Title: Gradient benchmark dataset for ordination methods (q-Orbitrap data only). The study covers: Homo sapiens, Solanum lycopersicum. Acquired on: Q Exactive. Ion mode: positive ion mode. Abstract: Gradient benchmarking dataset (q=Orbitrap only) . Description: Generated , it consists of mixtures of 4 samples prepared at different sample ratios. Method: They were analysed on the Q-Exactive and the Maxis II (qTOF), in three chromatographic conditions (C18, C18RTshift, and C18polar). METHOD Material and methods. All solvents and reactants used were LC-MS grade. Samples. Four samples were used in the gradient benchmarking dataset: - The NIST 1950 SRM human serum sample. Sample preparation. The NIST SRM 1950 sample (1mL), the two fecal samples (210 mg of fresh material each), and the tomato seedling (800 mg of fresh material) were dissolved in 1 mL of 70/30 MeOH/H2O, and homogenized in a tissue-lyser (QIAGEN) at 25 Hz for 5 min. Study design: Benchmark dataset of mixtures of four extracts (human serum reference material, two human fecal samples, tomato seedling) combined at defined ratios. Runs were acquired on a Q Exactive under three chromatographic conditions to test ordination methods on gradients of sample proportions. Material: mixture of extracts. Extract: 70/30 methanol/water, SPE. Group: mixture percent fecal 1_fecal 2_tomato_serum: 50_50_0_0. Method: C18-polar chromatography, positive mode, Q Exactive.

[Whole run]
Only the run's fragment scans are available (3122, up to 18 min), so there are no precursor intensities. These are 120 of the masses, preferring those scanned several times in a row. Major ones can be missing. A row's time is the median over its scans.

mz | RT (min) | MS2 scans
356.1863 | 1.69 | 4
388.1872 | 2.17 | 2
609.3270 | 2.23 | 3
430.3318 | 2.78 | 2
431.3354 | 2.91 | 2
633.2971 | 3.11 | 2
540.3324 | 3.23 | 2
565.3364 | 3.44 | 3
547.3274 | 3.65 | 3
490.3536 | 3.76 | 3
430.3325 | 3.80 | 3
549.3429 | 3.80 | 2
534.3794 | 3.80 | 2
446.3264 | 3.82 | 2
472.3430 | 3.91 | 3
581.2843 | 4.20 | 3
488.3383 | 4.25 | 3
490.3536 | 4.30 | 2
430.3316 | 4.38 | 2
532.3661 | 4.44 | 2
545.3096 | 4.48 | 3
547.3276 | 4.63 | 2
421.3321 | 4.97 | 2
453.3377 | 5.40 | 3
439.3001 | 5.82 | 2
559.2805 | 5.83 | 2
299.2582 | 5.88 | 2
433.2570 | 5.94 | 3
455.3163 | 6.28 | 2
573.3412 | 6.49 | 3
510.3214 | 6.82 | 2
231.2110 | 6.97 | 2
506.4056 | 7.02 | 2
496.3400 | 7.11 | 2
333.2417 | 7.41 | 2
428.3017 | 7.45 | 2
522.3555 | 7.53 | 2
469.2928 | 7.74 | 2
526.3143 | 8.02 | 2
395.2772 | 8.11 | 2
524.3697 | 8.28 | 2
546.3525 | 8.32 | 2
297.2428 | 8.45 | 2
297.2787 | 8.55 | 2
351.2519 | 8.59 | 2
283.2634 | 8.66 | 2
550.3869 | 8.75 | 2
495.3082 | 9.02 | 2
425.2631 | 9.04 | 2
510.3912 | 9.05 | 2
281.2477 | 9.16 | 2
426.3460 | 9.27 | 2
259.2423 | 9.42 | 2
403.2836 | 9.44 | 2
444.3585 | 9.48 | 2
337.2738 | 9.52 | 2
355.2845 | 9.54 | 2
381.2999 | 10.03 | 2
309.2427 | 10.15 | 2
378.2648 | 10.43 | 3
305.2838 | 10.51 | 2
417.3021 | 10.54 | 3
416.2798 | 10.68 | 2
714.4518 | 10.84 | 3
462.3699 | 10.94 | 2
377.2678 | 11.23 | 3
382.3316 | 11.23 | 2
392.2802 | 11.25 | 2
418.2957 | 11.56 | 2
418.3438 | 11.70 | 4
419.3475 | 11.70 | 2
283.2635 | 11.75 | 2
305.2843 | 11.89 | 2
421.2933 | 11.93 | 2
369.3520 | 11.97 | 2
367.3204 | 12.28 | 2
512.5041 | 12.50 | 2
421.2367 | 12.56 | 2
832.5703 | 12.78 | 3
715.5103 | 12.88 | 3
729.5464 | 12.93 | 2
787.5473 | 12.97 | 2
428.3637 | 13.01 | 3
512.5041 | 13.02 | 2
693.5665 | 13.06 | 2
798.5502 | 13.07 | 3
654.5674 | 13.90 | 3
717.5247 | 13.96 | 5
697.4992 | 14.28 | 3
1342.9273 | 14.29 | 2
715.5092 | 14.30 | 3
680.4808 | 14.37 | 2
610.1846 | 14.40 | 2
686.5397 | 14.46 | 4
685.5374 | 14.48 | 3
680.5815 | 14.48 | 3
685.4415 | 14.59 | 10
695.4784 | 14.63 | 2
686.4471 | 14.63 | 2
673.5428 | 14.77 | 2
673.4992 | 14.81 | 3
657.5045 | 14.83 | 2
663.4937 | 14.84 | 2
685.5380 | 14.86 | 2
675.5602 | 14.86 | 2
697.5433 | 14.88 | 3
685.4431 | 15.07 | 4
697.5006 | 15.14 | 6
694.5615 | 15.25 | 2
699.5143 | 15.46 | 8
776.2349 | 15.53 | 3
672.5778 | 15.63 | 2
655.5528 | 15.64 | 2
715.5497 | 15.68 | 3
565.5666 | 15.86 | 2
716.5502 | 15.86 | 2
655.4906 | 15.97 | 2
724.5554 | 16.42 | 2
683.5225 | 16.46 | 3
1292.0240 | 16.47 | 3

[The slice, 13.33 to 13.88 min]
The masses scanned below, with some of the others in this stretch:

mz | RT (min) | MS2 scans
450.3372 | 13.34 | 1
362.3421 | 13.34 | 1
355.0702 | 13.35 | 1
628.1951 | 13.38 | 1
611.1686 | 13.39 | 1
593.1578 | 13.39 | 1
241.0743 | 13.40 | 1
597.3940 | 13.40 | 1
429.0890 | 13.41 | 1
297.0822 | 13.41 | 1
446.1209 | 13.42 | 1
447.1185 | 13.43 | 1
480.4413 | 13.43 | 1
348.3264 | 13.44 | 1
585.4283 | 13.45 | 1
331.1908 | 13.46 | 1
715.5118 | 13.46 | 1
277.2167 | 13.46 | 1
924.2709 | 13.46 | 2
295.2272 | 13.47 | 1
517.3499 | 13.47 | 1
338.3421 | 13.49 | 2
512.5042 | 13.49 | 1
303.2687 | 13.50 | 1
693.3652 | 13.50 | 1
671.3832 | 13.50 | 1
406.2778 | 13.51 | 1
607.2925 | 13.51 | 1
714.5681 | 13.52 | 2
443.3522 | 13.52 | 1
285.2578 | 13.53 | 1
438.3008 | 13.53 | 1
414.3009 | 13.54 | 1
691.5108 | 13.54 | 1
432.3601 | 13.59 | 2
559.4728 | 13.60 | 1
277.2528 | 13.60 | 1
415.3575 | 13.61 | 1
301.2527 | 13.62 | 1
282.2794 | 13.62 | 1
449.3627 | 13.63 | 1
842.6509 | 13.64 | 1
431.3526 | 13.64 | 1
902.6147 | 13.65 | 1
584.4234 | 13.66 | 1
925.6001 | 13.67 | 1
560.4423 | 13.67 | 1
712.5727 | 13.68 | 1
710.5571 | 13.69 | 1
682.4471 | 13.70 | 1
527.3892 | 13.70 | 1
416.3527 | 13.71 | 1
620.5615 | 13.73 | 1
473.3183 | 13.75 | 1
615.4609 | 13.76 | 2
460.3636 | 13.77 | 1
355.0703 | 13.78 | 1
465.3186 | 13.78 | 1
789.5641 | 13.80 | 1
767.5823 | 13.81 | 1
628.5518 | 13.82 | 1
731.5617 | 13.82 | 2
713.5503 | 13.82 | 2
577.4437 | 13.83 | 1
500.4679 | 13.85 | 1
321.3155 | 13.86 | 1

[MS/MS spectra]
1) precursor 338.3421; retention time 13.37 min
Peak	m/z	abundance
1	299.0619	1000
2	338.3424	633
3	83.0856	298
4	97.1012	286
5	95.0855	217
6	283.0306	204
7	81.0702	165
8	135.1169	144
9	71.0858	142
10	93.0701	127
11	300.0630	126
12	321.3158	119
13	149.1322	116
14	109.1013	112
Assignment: Ion formula C22H44NO+; adduct and structure open. (p = 1.00).
Fragment ions: 71.0858 C5H11+; 81.0702 C6H9+; 83.0856 C6H11+; 93.0701 C7H9+; 95.0855 C7H11+; 97.1012 C7H13+; 109.1013 C8H13+; 149.1322 C11H17+; 321.3158 C22H41O+; 338.3424 precursor

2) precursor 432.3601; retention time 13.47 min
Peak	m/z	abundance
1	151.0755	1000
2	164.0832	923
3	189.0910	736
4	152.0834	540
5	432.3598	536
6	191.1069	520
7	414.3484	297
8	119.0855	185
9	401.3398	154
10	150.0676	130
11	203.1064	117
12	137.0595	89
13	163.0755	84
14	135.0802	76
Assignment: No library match. Tentative formulas, best first: C26H46N3O2+ 0.52. Top candidate: [M+H]+ of C26H45N3O2. If C26H46N3O2+: fragment formulas: 414.3484 C26H44N3O+, 203.1064 C13H15O2+, 191.1069 C12H15O2+, 189.0910 C12H13O2+, 163.0755 C10H11O2+, 151.0755 C9H11O2+, 137.0595 C8H9O2+, 135.0802 C9H11O+, 119.0855 C9H11+. Losses from the precursor: H2O to 414.3484.

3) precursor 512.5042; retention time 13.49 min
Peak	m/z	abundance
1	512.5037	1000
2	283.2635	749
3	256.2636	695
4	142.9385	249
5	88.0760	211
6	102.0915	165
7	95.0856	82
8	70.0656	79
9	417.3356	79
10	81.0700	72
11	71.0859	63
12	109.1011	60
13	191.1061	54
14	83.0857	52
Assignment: Ion formula C32H66NO3+; adduct and structure open. (p = 0.99).
Fragment ions: 70.0656 C4H8N+; 71.0859 C5H11+; 81.0700 C6H9+; 83.0857 C6H11+; 88.0760 C4H10NO+; 95.0856 C7H11+; 102.0915 C5H12NO+; 109.1011 C8H13+; 256.2636 C16H34NO+; 283.2635 C18H35O2+; 512.5037 precursor

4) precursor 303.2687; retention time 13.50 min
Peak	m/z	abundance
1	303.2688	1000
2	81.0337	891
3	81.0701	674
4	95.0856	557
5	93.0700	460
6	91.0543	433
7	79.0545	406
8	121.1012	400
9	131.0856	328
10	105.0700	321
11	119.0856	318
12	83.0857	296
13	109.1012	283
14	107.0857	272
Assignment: Ion formula C21H35O+; adduct and structure open. (p = 1.00).
Fragment ions: 79.0545 C6H7+; 81.0337 C5H5O+; 81.0701 C6H9+; 83.0857 C6H11+; 91.0543 C7H7+; 93.0700 C7H9+; 95.0856 C7H11+; 105.0700 C8H9+; 107.0857 C8H11+; 109.1012 C8H13+; 119.0856 C9H11+; 131.0856 C10H11+; 303.2688 precursor
Possible structures for C21H34O [M+H]+ (probability): 2-[(8Z,11Z)-heptadeca-8,11-dienyl]furan, CCCCCC=CCC=CCCCCCCCc1ccco1 0.11; other 0.89

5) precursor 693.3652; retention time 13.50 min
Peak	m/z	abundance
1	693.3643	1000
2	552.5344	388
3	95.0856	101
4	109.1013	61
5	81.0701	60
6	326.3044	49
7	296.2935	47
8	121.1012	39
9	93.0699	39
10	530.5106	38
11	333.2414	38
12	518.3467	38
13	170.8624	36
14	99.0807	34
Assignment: Ion formula probably C38H55ClN2NaO6+. This ion alone may not settle the call.

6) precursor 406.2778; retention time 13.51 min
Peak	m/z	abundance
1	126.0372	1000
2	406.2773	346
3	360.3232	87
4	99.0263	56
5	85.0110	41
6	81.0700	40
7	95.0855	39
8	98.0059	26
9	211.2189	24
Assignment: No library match. Tentative formulas, best first: C24H40NO2S+ 0.26.

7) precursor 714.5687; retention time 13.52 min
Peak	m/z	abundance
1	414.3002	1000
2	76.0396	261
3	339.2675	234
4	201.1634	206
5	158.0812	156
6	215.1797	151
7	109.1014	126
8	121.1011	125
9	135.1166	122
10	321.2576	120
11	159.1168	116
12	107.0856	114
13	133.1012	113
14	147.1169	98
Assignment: Ion C44H76NO6+, likely [M+H]+ of C44H75NO6; structure open. (p = 0.79). Class: Steroids and steroid derivatives.
Fragment ions: 76.0396 C2H6NO2+; 107.0856 C8H11+; 109.1014 C8H13+; 133.1012 C10H13+; 147.1169 C11H15+; 158.0812 C7H12NO3+; 159.1168 C12H15+; 201.1634 C15H21+; 215.1797 C16H23+; 321.2576 C24H33+; 339.2675 C24H35O+; 414.3002 C26H40NO3+
Possible structures for C44H75NO6 [M+H]+ (probability): CCCCCCCCC=CCCCCCCCC(=O)OC1CCC2(C)C(CCC3C2CC(O)C2(C)C(C(C)CCC(=O)NCC(=O)O)CCC32)C1 (in silico) 0.12; CCCCCCCCC=CCCCCCCCC(=O)OC1CC2CC(O)CCC2(C)C2CCC3(C)C(C(C)CCC(=O)NCC(=O)O)CCC3C12 (in silico) 0.04; other 0.84

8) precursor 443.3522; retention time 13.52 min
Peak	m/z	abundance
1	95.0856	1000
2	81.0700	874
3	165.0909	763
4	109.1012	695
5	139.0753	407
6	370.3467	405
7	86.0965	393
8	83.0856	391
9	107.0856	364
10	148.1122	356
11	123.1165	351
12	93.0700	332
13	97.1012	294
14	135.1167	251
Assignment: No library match. No confident formula. Low-mass fragments fit 148.1122 C10H14N+, 123.1165 C9H15+, 109.1012 C8H13+, 107.0856 C8H11+, 97.1012 C7H13+, 95.0856 C7H11+, 93.0700 C7H9+, 86.0965 C5H12N+, 83.0856 C6H11+, 81.0700 C6H9+. Possible markers: 86.0965 (leucine or isoleucine immonium).

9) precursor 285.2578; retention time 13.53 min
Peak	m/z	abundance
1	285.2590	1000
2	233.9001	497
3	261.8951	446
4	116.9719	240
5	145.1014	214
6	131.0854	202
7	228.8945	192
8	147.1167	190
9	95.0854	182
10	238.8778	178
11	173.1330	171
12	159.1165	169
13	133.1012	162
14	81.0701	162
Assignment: Ion formula C21H33+; adduct and structure open. (p = 0.90).
Fragment ions: 81.0701 C6H9+; 95.0854 C7H11+; 131.0854 C10H11+; 133.1012 C10H13+; 145.1014 C11H13+; 147.1167 C11H15+; 159.1165 C12H15+; 173.1330 C13H17+; 285.2590 precursor

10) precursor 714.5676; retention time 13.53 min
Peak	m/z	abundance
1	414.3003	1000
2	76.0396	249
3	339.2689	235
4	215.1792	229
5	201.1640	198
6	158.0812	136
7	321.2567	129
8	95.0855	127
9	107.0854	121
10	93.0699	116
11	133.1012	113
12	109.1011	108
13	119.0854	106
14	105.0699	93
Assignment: Ion C44H76NO6+, likely [M+H]+ of C44H75NO6; structure open. (p = 0.80). Class: Steroids and steroid derivatives.
Fragment ions: 76.0396 C2H6NO2+; 93.0699 C7H9+; 95.0855 C7H11+; 105.0699 C8H9+; 107.0854 C8H11+; 109.1011 C8H13+; 119.0854 C9H11+; 133.1012 C10H13+; 158.0812 C7H12NO3+; 201.1640 C15H21+; 215.1792 C16H23+; 321.2567 C24H33+; 339.2689 C24H35O+; 414.3003 C26H40NO3+
Possible structures for C44H75NO6 [M+H]+ (probability): CCCCCCCCC=CCCCCCCCC(=O)OC1CCC2(C)C(CCC3C2CC(O)C2(C)C(C(C)CCC(=O)NCC(=O)O)CCC32)C1 (in silico) 0.12; CCCCCCCCC=CCCCCCCCC(=O)OC1CC2CC(O)CCC2(C)C2CCC3(C)C(C(C)CCC(=O)NCC(=O)O)CCC3C12 (in silico) 0.04; other 0.84

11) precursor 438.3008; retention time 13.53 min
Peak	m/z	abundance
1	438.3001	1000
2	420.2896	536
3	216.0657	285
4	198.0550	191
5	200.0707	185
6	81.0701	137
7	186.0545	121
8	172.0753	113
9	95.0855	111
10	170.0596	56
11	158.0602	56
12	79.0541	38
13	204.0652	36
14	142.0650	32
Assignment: Ion formula C28H40NO3+; adduct and structure open. (p = 0.97).
Fragment ions: 79.0541 C6H7+; 81.0701 C6H9+; 95.0855 C7H11+; 142.0650 C10H8N+; 158.0602 C10H8NO+; 170.0596 C11H8NO+; 172.0753 C11H10NO+; 186.0545 C11H8NO2+; 198.0550 C12H8NO2+; 200.0707 C12H10NO2+; 204.0652 C11H10NO3+; 216.0657 C12H10NO3+; 420.2896 C28H38NO2+; 438.3001 precursor

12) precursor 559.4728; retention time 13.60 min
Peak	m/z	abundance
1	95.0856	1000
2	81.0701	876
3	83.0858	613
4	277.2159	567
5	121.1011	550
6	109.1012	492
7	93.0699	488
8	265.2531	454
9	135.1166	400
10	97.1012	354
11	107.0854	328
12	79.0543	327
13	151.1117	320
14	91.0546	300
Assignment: Ion formula C36H63O4+; adduct and structure open. (p = 0.98). Class: Fatty Acyls.
Fragment ions: 79.0543 C6H7+; 81.0701 C6H9+; 83.0858 C6H11+; 91.0546 C7H7+; 93.0699 C7H9+; 95.0856 C7H11+; 97.1012 C7H13+; 107.0854 C8H11+; 109.1012 C8H13+; 151.1117 C10H15O+; 265.2531 C18H33O+; 277.2159 C18H29O2+

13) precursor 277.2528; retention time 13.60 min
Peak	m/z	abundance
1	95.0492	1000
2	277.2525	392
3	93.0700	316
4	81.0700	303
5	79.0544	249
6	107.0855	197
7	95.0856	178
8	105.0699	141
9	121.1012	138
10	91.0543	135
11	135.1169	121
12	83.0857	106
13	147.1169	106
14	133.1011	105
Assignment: Ion formula C19H33O+; adduct and structure open. (p = 1.00).
Fragment ions: 79.0544 C6H7+; 81.0700 C6H9+; 83.0857 C6H11+; 91.0543 C7H7+; 93.0700 C7H9+; 95.0492 C6H7O+; 95.0856 C7H11+; 105.0699 C8H9+; 107.0855 C8H11+; 133.1011 C10H13+; 147.1169 C11H15+; 277.2525 precursor

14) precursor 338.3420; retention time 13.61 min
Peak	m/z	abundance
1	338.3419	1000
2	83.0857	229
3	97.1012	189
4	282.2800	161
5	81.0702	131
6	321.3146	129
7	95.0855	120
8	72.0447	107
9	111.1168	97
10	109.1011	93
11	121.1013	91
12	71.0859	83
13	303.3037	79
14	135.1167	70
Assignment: Ion C22H44NO+, likely [M+H]+ of C22H43NO; structure open. (p = 0.95). Class: Fatty Acyls.
Fragment ions: 71.0859 C5H11+; 72.0447 C3H6NO+; 81.0702 C6H9+; 83.0857 C6H11+; 95.0855 C7H11+; 97.1012 C7H13+; 109.1011 C8H13+; 111.1168 C8H15+; 282.2800 C18H36NO+; 303.3037 C22H39+; 321.3146 C22H41O+; 338.3419 precursor

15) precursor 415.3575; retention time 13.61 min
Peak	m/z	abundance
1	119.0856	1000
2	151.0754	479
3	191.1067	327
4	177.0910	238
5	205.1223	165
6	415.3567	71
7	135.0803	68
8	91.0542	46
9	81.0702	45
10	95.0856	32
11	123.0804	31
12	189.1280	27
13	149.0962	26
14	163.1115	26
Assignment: Ion formula C28H47O2+; adduct and structure open. (p = 0.98).
Fragment ions: 81.0702 C6H9+; 91.0542 C7H7+; 119.0856 C9H11+; 135.0803 C9H11O+; 151.0754 C9H11O2+; 177.0910 C11H13O2+; 191.1067 C12H15O2+; 205.1223 C13H17O2+; 415.3567 precursor

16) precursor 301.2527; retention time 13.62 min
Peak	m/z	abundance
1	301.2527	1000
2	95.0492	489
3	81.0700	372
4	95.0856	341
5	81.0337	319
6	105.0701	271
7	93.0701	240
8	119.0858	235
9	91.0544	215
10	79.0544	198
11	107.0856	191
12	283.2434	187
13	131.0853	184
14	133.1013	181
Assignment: Ion formula C21H33O+; adduct and structure open. (p = 0.99).
Fragment ions: 79.0544 C6H7+; 81.0337 C5H5O+; 81.0700 C6H9+; 91.0544 C7H7+; 93.0701 C7H9+; 95.0492 C6H7O+; 95.0856 C7H11+; 105.0701 C8H9+; 107.0856 C8H11+; 119.0858 C9H11+; 131.0853 C10H11+; 133.1013 C10H13+; 301.2527 precursor
Possible structures (probability): 2-[(1E,8Z,11Z)-heptadeca-1,8,11-trienyl]furan, CCCCCC=CCC=CCCCCCC=Cc1ccco1 as [M+H]+ 0.44; 1,4-Epoxy-16-hydroxyheneicos-1,3,12,14-tetraene, CCCCCC(O)C=CC=CCCCCCCCc1ccco1 as [M+H-H2O]+ 0.09; other 0.47

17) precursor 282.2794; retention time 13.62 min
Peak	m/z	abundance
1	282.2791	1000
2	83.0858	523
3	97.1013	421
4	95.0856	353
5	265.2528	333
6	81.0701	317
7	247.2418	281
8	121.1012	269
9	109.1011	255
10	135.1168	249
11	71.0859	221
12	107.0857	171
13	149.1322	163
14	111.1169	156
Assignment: Ion formula C18H36NO+; adduct and structure open. (p = 1.00). Class: Fatty Acyls.
Fragment ions: 71.0859 C5H11+; 81.0701 C6H9+; 83.0858 C6H11+; 95.0856 C7H11+; 97.1013 C7H13+; 107.0857 C8H11+; 109.1011 C8H13+; 111.1169 C8H15+; 149.1322 C11H17+; 247.2418 C18H31+; 265.2528 C18H33O+; 282.2791 precursor

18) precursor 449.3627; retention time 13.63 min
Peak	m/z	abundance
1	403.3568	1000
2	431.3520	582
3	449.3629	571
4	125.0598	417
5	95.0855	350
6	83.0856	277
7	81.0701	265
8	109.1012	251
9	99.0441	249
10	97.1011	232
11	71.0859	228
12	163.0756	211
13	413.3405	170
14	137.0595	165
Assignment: Ion formula C28H49O4+; adduct and structure open. (p = 0.94).
Fragment ions: 71.0859 C5H11+; 81.0701 C6H9+; 83.0856 C6H11+; 95.0855 C7H11+; 97.1011 C7H13+; 99.0441 C5H7O2+; 109.1012 C8H13+; 125.0598 C7H9O2+; 137.0595 C8H9O2+; 163.0756 C10H11O2+; 403.3568 C27H47O2+; 413.3405 C28H45O2+; 431.3520 C28H47O3+; 449.3629 precursor

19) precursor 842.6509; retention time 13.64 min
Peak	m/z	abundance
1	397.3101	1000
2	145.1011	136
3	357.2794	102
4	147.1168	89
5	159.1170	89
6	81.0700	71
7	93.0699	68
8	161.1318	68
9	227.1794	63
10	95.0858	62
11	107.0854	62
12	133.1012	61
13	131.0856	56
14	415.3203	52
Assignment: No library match. No confident formula. Low-mass fragments fit 159.1170 C12H15+, 147.1168 C11H15+, 145.1011 C11H13+, 133.1012 C10H13+, 131.0856 C10H11+, 107.0854 C8H11+, 95.0858 C7H11+, 93.0699 C7H9+, 81.0700 C6H9+.

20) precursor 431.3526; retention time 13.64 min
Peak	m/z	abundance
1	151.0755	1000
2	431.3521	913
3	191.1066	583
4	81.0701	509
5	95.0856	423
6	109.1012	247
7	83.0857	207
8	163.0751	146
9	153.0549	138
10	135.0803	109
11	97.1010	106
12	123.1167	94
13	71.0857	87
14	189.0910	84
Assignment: Ion formula C28H47O3+; adduct and structure open. (p = 1.00). Class: Prenol lipids.
Fragment ions: 71.0857 C5H11+; 81.0701 C6H9+; 83.0857 C6H11+; 95.0856 C7H11+; 97.1010 C7H13+; 109.1012 C8H13+; 123.1167 C9H15+; 135.0803 C9H11O+; 151.0755 C9H11O2+; 153.0549 C8H9O3+; 163.0751 C10H11O2+; 189.0910 C12H13O2+; 191.1066 C12H15O2+; 431.3521 precursor

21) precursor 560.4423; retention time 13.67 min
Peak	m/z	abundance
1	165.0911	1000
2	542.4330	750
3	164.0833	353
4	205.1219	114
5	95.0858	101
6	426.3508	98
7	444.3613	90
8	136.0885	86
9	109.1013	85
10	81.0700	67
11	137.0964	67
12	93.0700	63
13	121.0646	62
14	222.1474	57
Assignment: C33H58N3O4+ fits the precursor's mass; [M+H]+ of C33H57N3O4. Structure not assigned.
Fragment ions: 81.0700 C6H9+; 93.0700 C7H9+; 95.0858 C7H11+; 109.1013 C8H13+; 121.0646 C8H9O+; 137.0964 C9H13O+; 164.0833 C10H12O2+•; 165.0911 C10H13O2+; 205.1219 C13H17O2+; 444.3613 C32H46N+; 542.4330 C33H56N3O3+

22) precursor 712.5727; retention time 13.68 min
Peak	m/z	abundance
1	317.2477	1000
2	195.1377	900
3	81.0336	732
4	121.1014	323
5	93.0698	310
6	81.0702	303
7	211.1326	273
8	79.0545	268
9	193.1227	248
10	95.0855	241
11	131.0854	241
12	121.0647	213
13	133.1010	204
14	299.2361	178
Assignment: Ion formula probably C41H78NO8+. (p = 0.53).
Fragment ions: 79.0545 C6H7+; 81.0336 C5H5O+; 81.0702 C6H9+; 93.0698 C7H9+; 95.0855 C7H11+; 121.0647 C8H9O+; 131.0854 C10H11+; 133.1010 C10H13+; 193.1227 C12H17O2+; 195.1377 C12H19O2+; 211.1326 C12H19O3+; 299.2361 C21H31O+; 317.2477 C21H33O2+

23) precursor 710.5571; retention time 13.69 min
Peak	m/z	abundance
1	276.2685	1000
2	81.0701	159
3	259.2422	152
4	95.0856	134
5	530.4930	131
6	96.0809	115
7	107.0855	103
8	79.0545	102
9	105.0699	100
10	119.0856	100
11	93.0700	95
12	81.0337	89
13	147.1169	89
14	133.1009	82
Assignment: Ion formula C41H76NO8+; adduct and structure open. (p = 0.95). Class: Sphingolipids.
Fragment ions: 79.0545 C6H7+; 81.0337 C5H5O+; 81.0701 C6H9+; 93.0700 C7H9+; 95.0856 C7H11+; 96.0809 C6H10N+; 105.0699 C8H9+; 107.0855 C8H11+; 119.0856 C9H11+; 133.1009 C10H13+; 147.1169 C11H15+; 259.2422 C19H31+; 276.2685 C19H34N+; 530.4930 C35H64NO2+

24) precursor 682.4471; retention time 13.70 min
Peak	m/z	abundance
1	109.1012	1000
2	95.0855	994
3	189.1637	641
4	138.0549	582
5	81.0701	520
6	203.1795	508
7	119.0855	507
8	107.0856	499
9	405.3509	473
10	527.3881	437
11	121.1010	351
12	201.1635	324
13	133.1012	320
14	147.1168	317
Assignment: Tentatively 7-Epizucchini factor A, CC1(COC(=O)c2ccccc2)CCC2(C)CCC3(C)C4=C(CCC3(C)C2C1)C1(C)CCC(OC(=O)c2ccc(N)cc2)C(C)(C)C1CC4O or a related isomer (C44H59NO5, [M+H]+). (p = 0.51).
Fragment ions: 81.0701 C6H9+; 95.0855 C7H11+; 107.0856 C8H11+; 109.1012 C8H13+; 119.0855 C9H11+; 133.1012 C10H13+; 138.0549 C7H8NO2+; 147.1168 C11H15+; 189.1637 C14H21+; 201.1635 C15H21+; 203.1795 C15H23+; 405.3509 C30H45+; 527.3881 C37H51O2+
Possible structures for C44H59NO5 [M+H]+ (probability): 7-Epizucchini factor A, CC1(COC(=O)c2ccccc2)CCC2(C)CCC3(C)C4=C(CCC3(C)C2C1)C1(C)CCC(OC(=O)c2ccc(N)cc2)C(C)(C)C1CC4O 0.42; other 0.58

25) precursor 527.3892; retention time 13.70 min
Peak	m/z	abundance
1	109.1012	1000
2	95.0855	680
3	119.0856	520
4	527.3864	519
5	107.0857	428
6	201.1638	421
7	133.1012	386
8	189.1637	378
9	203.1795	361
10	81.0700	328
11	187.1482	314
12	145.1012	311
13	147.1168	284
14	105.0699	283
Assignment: Precursor ion composition C37H51O2+; no structure assigned.
Fragment ions: 81.0700 C6H9+; 95.0855 C7H11+; 105.0699 C8H9+; 107.0857 C8H11+; 109.1012 C8H13+; 119.0856 C9H11+; 133.1012 C10H13+; 145.1012 C11H13+; 147.1168 C11H15+; 187.1482 C14H19+; 189.1637 C14H21+; 201.1638 C15H21+; 203.1795 C15H23+; 527.3864 precursor

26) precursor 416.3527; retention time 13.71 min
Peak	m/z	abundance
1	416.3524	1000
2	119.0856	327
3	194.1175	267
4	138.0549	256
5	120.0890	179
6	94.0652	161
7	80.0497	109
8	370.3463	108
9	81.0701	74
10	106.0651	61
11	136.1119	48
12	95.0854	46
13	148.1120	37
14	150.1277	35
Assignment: Ion formula C27H46NO2+; adduct and structure open. (p = 0.99).
Fragment ions: 80.0497 C5H6N+; 81.0701 C6H9+; 94.0652 C6H8N+; 95.0854 C7H11+; 106.0651 C7H8N+; 119.0856 C9H11+; 136.1119 C9H14N+; 138.0549 C7H8NO2+; 148.1120 C10H14N+; 150.1277 C10H16N+; 194.1175 C11H16NO2+; 370.3463 C26H44N+; 416.3524 precursor

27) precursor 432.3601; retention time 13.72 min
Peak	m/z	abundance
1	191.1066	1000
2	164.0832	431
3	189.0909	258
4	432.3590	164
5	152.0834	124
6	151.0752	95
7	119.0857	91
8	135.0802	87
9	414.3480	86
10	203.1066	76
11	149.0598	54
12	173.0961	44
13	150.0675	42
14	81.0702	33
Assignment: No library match. Tentative formulas, best first: C26H46N3O2+ 0.49. Low-mass fragments fit 135.0802 C9H11O+, 119.0857 C9H11+.

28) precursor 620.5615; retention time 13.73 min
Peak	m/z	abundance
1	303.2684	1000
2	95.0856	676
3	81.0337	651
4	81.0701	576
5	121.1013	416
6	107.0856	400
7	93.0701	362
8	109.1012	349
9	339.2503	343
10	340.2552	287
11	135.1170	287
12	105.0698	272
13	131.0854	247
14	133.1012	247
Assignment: Ion formula probably C39H74NO4+.
Fragment ions: 81.0337 C5H5O+; 81.0701 C6H9+; 93.0701 C7H9+; 95.0856 C7H11+; 105.0698 C8H9+; 107.0856 C8H11+; 109.1012 C8H13+; 131.0854 C10H11+; 133.1012 C10H13+; 303.2684 C21H35O+

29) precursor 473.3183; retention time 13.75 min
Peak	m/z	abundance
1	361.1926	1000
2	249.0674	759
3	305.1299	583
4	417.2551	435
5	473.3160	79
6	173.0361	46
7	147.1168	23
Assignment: Ion C29H46O3P+, likely [M+H]+ of C29H45O3P; structure open. (p = 0.92). Class: Benzene and substituted derivatives.
Fragment ions: 173.0361 C7H10O3P+; 249.0674 C13H14O3P+; 305.1299 C17H22O3P+; 361.1926 C21H30O3P+; 417.2551 C25H38O3P+; 473.3160 precursor
Possible structures for C29H45O3P [M+H]+ (probability): CC(C)(C)c1ccc(OP(C)(=O)Oc2ccc(C(C)(C)C)cc2C(C)(C)C)c(C(C)(C)C)c1 0.25; bis(2,4-ditert-butylphenyl) methyl phosphite, COP(Oc1ccc(C(C)(C)C)cc1C(C)(C)C)Oc1ccc(C(C)(C)C)cc1C(C)(C)C 0.14; Cc1cc(C(C)(C)C)c(OP(O)Oc2ccc(C(C)(C)C)cc2C(C)(C)C)c(C(C)(C)C)c1 0.11; other 0.50

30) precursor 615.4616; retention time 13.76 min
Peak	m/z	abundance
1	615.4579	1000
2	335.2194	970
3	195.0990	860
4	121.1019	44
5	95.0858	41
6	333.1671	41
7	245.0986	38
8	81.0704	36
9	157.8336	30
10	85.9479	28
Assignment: Ion formula probably C36H64NaO6+. (p = 0.74).
Fragment ions: 95.0858 C7H11+; 195.0990 C9H16NaO3+; 333.1671 C17H26NaO5+; 335.2194 C18H32NaO4+; 615.4579 precursor

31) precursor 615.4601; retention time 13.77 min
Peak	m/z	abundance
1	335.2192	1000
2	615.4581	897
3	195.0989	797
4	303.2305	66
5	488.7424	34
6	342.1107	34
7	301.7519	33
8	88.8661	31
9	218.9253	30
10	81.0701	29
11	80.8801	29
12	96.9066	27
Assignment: Ion formula probably C36H64NaO6+. (p = 0.74).
Fragment ions: 195.0989 C9H16NaO3+; 303.2305 C18H32NaO2+; 335.2192 C18H32NaO4+; 615.4581 precursor

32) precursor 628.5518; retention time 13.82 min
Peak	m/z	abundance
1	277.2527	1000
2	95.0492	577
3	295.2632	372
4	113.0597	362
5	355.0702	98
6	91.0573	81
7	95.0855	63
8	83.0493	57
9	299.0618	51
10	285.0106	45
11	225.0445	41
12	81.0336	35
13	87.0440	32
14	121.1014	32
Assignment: Ion C37H74NO6+, likely [M+NH4]+ of C37H70O6; structure open. (p = 0.84).
Fragment ions: 83.0493 C5H7O+; 95.0492 C6H7O+; 95.0855 C7H11+; 113.0597 C6H9O2+; 277.2527 C19H33O+; 295.2632 C19H35O2+

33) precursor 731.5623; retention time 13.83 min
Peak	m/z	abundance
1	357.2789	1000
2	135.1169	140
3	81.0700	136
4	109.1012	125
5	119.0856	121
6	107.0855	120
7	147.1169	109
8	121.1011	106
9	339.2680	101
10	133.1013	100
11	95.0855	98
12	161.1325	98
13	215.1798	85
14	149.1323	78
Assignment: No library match. Tentative formulas, best first: C48H75O5+ 0.65. Top candidate: [M+H]+ of C48H74O5. If C48H75O5+: assigned product ions: 357.2789 C24H37O2+, 339.2680 C24H35O+, 215.1798 C16H23+, 161.1325 C12H17+, 149.1323 C11H17+, 147.1169 C11H15+, 133.1013 C10H13+, 119.0856 C9H11+, 109.1012 C8H13+, 107.0855 C8H11+, 95.0855 C7H11+, 81.0700 C6H9+.

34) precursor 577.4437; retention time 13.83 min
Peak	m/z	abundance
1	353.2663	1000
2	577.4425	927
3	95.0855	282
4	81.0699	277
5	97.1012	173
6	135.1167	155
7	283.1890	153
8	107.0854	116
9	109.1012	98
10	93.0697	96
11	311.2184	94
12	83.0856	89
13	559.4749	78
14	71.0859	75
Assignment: Ion formula probably C33H62NaO6+. This spectrum alone may not be enough to confirm it. (p = 0.55).
Fragment ions: 71.0859 C5H11+; 81.0699 C6H9+; 83.0856 C6H11+; 93.0697 C7H9+; 95.0855 C7H11+; 97.1012 C7H13+; 107.0854 C8H11+; 109.1012 C8H13+; 283.1890 C14H28NaO4+; 311.2184 C16H32NaO4+; 353.2663 C19H38NaO4+; 577.4425 precursor

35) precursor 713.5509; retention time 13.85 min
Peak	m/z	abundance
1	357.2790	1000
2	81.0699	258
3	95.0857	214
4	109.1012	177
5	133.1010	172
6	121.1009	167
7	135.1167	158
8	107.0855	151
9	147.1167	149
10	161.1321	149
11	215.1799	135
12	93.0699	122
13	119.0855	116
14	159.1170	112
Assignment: The ion at 357.2790 would be the monomer if this is a proton-bound dimer. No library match. Tentative formulas, best first: C48H73O4+ 0.66. Top candidate: [M+H]+ of C48H72O4. If C48H73O4+: assigned product ions: 357.2790 C24H37O2+, 215.1799 C16H23+, 161.1321 C12H17+, 159.1170 C12H15+, 147.1167 C11H15+, 133.1010 C10H13+, 119.0855 C9H11+, 109.1012 C8H13+, 107.0855 C8H11+, 95.0857 C7H11+, 93.0699 C7H9+, 81.0699 C6H9+.

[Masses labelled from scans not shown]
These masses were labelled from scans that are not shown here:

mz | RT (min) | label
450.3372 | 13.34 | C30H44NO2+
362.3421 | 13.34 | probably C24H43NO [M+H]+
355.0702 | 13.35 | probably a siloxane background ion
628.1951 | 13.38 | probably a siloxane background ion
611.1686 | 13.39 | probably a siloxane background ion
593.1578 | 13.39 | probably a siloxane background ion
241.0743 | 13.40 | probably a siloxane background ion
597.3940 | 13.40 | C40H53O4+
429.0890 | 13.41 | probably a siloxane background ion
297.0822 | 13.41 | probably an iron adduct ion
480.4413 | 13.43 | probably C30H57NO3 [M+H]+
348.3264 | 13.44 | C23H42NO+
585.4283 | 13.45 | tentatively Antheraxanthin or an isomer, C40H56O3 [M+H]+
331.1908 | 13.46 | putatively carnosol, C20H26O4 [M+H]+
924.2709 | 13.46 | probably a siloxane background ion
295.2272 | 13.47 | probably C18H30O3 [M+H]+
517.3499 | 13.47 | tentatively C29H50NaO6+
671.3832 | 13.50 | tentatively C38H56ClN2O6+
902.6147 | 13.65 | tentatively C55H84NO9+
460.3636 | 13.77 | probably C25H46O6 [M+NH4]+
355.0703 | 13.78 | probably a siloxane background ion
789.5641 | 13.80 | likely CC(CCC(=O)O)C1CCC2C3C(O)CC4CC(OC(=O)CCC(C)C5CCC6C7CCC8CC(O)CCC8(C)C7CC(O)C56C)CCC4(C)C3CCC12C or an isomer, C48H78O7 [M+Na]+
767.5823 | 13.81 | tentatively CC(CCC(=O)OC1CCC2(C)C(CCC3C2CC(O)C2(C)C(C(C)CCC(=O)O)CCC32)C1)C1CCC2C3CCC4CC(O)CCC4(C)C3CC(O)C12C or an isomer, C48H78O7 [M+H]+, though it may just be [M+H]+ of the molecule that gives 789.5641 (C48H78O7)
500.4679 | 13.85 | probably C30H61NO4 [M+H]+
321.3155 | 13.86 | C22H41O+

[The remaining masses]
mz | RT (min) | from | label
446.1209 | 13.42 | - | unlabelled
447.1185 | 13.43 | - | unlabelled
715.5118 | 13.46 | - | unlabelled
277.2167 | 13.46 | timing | probably [M+H-H2O]+ of the molecule that gives 295.2272 (C18H30O3)
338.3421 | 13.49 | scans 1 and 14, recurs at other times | probably C22H43NO [M+H]+ (perhaps background, or a peak's tail)
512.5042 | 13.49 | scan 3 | C32H66NO3+
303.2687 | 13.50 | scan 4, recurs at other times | C21H35O+ (perhaps background, or a peak's tail)
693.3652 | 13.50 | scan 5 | tentatively C38H55ClN2NaO6+
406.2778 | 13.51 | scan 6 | unlabelled
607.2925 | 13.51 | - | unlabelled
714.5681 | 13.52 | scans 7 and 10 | probably C44H75NO6 [M+H]+
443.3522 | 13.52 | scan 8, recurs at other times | unlabelled (perhaps background, or a peak's tail)
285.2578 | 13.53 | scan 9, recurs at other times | C21H33+ (perhaps background, or a peak's tail)
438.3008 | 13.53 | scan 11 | C28H40NO3+
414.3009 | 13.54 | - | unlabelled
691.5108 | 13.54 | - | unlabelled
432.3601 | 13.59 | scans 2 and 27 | unlabelled
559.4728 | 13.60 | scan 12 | C36H63O4+
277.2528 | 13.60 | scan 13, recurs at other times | C19H33O+ (perhaps background, or a peak's tail)
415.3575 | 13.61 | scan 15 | C28H47O2+
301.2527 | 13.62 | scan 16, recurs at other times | C21H33O+ (perhaps background, or a peak's tail)
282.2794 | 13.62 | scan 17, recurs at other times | C18H36NO+ (perhaps background, or a peak's tail)
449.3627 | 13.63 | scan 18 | C28H49O4+
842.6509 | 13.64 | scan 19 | unlabelled
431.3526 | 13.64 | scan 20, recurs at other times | C28H47O3+ (perhaps background, or a peak's tail)
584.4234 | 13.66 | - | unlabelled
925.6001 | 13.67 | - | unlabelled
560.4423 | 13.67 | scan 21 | probably C33H57N3O4 [M+H]+
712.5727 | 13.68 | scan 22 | tentatively C41H78NO8+
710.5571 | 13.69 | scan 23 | C41H76NO8+
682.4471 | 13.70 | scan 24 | tentatively 7-Epizucchini factor A or an isomer, C44H59NO5 [M+H]+
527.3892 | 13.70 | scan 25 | C37H51O2+
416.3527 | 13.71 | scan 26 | C27H46NO2+
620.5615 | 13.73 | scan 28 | tentatively C39H74NO4+
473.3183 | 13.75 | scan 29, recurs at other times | probably C29H45O3P [M+H]+ (perhaps background, or a peak's tail)
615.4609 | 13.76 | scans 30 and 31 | tentatively C36H64NaO6+
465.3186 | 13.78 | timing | probably [M+Na]+ of the molecule that gives 460.3636 (C25H46O6)
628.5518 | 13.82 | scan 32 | probably C37H70O6 [M+NH4]+
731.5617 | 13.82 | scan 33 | unlabelled
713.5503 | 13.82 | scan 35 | unlabelled
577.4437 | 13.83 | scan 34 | tentatively C33H62NaO6+

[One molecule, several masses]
- At 13.47 min, 2 masses probably come from one molecule, C18H30O3: 295.2272 [M+H]+ and 277.2167 [M+H-H2O]+.
- At 13.77 min, 2 masses probably come from one molecule, C25H46O6: 460.3636 [M+NH4]+ and 465.3186 [M+Na]+.